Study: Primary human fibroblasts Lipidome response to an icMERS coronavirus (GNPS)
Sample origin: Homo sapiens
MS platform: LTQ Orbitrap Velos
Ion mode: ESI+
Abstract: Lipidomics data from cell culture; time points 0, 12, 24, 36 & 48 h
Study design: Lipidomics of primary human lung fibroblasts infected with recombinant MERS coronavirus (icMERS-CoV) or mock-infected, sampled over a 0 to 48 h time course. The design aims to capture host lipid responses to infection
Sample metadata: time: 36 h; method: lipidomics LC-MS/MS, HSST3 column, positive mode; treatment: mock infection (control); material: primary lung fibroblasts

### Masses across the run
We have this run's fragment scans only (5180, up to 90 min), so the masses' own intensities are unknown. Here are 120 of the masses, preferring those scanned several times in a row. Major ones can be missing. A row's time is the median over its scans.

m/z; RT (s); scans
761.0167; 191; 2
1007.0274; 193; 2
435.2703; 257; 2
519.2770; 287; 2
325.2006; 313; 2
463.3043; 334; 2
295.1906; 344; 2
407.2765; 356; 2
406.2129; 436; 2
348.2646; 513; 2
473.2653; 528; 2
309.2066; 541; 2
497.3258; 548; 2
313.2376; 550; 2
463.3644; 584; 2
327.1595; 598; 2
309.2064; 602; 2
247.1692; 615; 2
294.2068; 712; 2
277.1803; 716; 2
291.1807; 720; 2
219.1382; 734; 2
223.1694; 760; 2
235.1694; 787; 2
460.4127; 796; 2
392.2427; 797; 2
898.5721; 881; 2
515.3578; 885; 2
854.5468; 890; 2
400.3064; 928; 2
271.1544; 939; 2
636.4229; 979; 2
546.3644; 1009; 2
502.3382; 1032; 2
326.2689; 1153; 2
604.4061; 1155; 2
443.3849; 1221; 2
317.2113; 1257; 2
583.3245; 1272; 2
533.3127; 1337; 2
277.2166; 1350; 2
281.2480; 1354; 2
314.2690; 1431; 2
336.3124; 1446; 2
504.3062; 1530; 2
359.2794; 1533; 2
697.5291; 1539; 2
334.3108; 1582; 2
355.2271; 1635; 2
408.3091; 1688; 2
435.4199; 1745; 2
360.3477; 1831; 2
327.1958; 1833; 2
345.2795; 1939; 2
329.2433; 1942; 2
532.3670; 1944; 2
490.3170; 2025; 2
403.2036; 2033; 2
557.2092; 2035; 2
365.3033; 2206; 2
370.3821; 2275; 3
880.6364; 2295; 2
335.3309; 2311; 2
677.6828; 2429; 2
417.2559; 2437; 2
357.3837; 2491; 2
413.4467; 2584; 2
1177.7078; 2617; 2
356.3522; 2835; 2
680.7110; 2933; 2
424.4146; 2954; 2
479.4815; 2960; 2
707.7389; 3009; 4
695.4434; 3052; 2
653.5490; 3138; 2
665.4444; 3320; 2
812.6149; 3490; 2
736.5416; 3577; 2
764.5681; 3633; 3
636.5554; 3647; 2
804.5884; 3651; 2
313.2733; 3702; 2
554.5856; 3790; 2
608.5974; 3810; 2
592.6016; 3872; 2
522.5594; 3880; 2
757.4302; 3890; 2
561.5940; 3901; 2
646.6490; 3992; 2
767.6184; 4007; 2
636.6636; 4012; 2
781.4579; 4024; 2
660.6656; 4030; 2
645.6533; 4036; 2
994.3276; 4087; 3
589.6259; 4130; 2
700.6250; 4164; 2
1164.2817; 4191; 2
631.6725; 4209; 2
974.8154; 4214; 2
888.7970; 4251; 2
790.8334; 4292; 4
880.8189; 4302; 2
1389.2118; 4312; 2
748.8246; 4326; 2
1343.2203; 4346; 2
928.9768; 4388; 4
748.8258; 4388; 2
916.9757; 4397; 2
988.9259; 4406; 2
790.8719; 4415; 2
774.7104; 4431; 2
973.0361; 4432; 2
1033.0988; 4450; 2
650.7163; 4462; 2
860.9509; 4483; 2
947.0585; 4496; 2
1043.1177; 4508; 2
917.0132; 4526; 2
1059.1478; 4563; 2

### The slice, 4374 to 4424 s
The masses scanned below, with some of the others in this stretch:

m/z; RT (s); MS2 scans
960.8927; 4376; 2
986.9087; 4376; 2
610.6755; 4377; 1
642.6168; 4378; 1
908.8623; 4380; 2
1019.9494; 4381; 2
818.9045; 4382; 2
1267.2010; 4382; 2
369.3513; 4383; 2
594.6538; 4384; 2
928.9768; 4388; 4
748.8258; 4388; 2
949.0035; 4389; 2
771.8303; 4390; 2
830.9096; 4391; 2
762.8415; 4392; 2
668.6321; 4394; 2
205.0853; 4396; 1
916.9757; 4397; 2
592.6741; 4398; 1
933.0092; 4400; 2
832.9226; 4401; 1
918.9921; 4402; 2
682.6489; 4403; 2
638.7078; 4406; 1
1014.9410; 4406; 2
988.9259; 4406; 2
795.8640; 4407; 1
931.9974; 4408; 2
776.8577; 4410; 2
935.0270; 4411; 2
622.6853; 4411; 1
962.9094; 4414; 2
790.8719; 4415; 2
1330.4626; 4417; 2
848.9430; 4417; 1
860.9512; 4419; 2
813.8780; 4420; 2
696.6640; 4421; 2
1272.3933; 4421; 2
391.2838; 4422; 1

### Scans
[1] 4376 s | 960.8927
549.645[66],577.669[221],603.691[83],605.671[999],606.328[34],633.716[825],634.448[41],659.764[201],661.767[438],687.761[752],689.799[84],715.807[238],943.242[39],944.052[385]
Best ion formula, uncertain: C61H118NO6+.

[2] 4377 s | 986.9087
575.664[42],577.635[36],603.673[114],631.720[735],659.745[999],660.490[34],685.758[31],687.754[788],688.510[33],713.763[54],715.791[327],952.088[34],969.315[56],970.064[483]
Best ion formula, uncertain: C63H120NO6+. A better scan would help confirm this.

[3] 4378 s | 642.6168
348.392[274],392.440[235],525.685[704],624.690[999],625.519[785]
Best ion formula, uncertain: C43H80NO2+.

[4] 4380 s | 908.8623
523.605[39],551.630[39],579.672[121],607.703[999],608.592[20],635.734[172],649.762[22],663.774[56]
Composition C57H114NO6+; not identified further.

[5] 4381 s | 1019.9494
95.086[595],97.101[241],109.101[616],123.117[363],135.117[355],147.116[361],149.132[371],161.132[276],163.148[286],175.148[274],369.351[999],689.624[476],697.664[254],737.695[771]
Fragments with one fitting formula: 163.148 C12H19+, 161.132 C12H17+, 149.132 C11H17+, 135.117 C10H15+, 123.117 C9H15+, 109.101 C8H13+, 97.101 C7H13+, 95.086 C7H11+.

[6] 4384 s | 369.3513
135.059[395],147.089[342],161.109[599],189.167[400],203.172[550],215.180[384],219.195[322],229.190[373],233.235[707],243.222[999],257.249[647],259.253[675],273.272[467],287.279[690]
Composition C27H45+; not identified further. A better scan would help confirm this. Some main peaks are unassigned, so the spectrum may be mixed.

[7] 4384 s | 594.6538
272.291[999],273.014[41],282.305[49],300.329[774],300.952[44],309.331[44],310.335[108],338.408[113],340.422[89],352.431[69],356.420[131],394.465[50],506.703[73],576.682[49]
Best ion formula, uncertain: C40H84NO+.

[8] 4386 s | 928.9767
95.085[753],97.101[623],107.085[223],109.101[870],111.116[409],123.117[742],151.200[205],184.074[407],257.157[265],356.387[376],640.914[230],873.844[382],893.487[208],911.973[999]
Fragments with one fitting formula: 123.117 C9H15+, 111.116 C8H15+, 109.101 C8H13+, 107.085 C8H11+, 97.101 C7H13+, 95.085 C7H11+.

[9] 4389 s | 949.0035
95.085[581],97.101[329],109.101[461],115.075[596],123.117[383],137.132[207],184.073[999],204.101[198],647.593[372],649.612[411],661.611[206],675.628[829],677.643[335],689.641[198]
Fragments with one fitting formula: 137.132 C10H17+, 123.117 C9H15+, 109.101 C8H13+, 97.101 C7H13+, 95.085 C7H11+.

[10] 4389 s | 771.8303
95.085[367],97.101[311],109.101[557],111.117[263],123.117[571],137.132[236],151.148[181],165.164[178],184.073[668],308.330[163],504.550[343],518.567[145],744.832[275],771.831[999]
Fragments with one fitting formula: 165.164 C12H21+, 151.148 C11H19+, 137.132 C10H17+, 123.117 C9H15+, 111.117 C8H15+, 109.101 C8H13+, 97.101 C7H13+, 95.085 C7H11+.

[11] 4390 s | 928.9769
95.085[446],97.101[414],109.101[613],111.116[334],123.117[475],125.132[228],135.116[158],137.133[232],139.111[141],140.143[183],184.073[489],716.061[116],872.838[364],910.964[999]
Losses from the precursor: H2O to 910.964. Fragments with one fitting formula: 140.143 C9H18N+, 137.133 C10H17+, 125.132 C9H17+, 123.117 C9H15+, 111.116 C8H15+, 109.101 C8H13+, 97.101 C7H13+, 95.085 C7H11+.

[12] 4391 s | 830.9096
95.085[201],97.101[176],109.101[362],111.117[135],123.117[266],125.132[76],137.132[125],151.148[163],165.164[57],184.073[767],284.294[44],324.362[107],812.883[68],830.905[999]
Fragments with one fitting formula: 165.164 C12H21+, 151.148 C11H19+, 137.132 C10H17+, 125.132 C9H17+, 123.117 C9H15+, 111.117 C8H15+, 109.101 C8H13+, 97.101 C7H13+, 95.085 C7H11+.

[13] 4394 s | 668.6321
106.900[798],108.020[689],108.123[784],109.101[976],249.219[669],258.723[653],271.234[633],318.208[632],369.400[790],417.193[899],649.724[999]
Best ion formula, uncertain: C45H82NO2+.

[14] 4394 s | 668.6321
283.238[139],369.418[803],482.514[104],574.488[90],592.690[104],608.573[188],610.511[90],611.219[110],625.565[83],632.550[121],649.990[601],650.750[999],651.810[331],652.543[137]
Best ion formula, uncertain: C45H82NO2+. A better scan would help confirm this.

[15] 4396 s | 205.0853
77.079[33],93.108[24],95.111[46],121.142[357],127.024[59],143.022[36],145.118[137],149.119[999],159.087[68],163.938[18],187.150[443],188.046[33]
Best ion formula, uncertain: C12H13O3+. A better scan would help confirm this. Some main peaks are unassigned, so the spectrum may be mixed.

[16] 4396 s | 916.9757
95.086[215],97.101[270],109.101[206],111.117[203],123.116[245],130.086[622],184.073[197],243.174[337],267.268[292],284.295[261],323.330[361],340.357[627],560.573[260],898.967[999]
Losses from the precursor: H2O to 898.967. Fragments with one fitting formula: 123.116 C9H15+, 111.117 C8H15+, 109.101 C8H13+, 97.101 C7H13+, 95.086 C7H11+.

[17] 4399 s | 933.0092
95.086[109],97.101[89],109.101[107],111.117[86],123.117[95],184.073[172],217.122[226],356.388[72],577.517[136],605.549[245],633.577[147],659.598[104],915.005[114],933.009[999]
Fragments with one fitting formula: 123.117 C9H15+, 111.117 C8H15+, 109.101 C8H13+, 97.101 C7H13+, 95.086 C7H11+.

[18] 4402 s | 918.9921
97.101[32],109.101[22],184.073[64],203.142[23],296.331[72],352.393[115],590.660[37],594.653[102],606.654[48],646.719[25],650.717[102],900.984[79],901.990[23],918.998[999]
Losses from the precursor: H2O to 900.984. Fragments with one fitting formula: 109.101 C8H13+, 97.101 C7H13+.

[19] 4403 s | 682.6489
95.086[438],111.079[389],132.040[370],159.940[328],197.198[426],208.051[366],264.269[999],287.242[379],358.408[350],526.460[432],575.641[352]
Best ion formula, uncertain: C46H84NO2+.

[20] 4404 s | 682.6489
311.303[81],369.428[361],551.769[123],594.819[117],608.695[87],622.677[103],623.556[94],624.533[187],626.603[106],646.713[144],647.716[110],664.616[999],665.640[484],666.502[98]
Best ion formula, uncertain: C46H84NO2+.

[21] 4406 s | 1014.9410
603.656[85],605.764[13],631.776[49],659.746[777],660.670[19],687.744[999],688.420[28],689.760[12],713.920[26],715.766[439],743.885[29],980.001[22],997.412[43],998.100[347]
Best ion formula, uncertain: C65H124NO6+.

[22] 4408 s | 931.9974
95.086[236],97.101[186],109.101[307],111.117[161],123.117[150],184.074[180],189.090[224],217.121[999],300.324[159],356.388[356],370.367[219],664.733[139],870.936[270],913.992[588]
Fragments with one fitting formula: 123.117 C9H15+, 111.117 C8H15+, 109.101 C8H13+, 97.101 C7H13+, 95.086 C7H11+.

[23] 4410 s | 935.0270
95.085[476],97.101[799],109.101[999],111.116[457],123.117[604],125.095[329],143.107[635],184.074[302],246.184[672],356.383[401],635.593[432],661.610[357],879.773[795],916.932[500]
Fragments with one fitting formula: 123.117 C9H15+, 111.116 C8H15+, 109.101 C8H13+, 97.101 C7H13+, 95.085 C7H11+.

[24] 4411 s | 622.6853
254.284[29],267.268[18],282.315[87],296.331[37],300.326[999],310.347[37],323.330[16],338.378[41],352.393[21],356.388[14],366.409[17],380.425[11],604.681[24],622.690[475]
Best ion formula, uncertain: C42H88NO+.
Assigned peaks: 622.690 precursor; 338.378 C23H48N+; 300.326 C19H42NO+; 282.315 C19H40N+

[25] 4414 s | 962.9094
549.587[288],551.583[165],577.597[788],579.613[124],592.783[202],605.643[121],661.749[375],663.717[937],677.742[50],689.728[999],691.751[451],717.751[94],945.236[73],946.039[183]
Best ion formula, uncertain: C61H120NO6+.

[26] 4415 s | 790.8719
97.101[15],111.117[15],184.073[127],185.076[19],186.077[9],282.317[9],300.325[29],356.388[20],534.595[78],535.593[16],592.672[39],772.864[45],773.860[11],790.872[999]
Losses from the precursor: H2O to 772.864. Fragments with one fitting formula: 111.117 C8H15+, 97.101 C7H13+.

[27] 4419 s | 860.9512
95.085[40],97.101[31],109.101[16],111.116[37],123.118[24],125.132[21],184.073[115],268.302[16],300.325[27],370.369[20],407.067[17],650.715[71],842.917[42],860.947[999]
Fragments with one fitting formula: 125.132 C9H17+, 123.118 C9H15+, 111.116 C8H15+, 109.101 C8H13+, 97.101 C7H13+, 95.085 C7H11+.

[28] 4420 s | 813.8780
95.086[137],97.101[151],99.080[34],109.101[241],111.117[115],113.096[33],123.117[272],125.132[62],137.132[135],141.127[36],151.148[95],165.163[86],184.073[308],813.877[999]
Fragments with one fitting formula: 165.163 C12H21+, 151.148 C11H19+, 137.132 C10H17+, 125.132 C9H17+, 123.117 C9H15+, 111.117 C8H15+, 109.101 C8H13+, 97.101 C7H13+, 95.086 C7H11+.

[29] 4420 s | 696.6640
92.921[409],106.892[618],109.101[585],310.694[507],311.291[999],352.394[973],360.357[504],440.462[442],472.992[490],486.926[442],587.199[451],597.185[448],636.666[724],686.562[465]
Best ion formula, uncertain: C47H86NO2+.

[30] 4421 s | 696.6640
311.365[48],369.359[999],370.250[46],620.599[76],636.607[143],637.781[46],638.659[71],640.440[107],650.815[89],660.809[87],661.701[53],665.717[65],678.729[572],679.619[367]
Best ion formula, uncertain: C47H86NO2+.
Assigned peaks: 638.659 C45H84N+ (C2H2O2 lost); 636.607 C44H78NO+ (C3H8O lost); 311.365 C22H47+

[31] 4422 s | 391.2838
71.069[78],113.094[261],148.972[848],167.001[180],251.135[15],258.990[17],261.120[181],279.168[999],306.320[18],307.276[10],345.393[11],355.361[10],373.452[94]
Best ion formula, uncertain: C24H39O4+. A better scan would help confirm this. Some main peaks are unassigned, so the spectrum may be mixed.

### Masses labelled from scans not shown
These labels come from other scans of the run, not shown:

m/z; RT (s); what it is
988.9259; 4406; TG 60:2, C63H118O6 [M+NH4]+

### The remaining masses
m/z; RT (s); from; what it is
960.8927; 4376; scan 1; tentatively C61H118NO6+
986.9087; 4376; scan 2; tentatively C63H120NO6+
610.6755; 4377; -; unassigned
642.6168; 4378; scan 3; tentatively C43H80NO2+
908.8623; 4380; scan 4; probably C57H114NO6+
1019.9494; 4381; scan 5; unassigned
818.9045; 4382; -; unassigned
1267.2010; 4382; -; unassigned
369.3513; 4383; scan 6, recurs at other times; probably C27H45+ (the spectrum may be mixed) (perhaps background, or a peak's tail)
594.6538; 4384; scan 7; tentatively C40H84NO+
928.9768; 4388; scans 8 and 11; unassigned
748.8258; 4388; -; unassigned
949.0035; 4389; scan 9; unassigned
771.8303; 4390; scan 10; unassigned
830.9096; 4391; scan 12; unassigned
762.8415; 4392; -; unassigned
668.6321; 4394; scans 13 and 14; tentatively C45H82NO2+
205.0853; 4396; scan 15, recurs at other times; tentatively C12H13O3+ (the spectrum may be mixed) (perhaps background, or a peak's tail)
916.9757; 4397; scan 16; unassigned
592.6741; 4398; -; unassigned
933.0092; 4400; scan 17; unassigned
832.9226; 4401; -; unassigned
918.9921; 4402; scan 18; unassigned
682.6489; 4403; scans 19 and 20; tentatively C46H84NO2+
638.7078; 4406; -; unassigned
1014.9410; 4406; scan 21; tentatively C65H124NO6+
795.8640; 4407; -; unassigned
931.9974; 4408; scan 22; unassigned
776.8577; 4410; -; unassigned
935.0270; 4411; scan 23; unassigned
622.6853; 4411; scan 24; tentatively C42H88NO+
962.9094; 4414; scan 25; tentatively C61H120NO6+
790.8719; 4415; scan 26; unassigned
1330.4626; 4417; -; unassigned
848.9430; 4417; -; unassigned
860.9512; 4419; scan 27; unassigned
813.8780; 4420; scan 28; unassigned
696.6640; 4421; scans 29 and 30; tentatively C47H86NO2+
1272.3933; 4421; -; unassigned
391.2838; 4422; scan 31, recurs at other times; tentatively C24H39O4+ (the spectrum may be mixed) (perhaps background, or a peak's tail)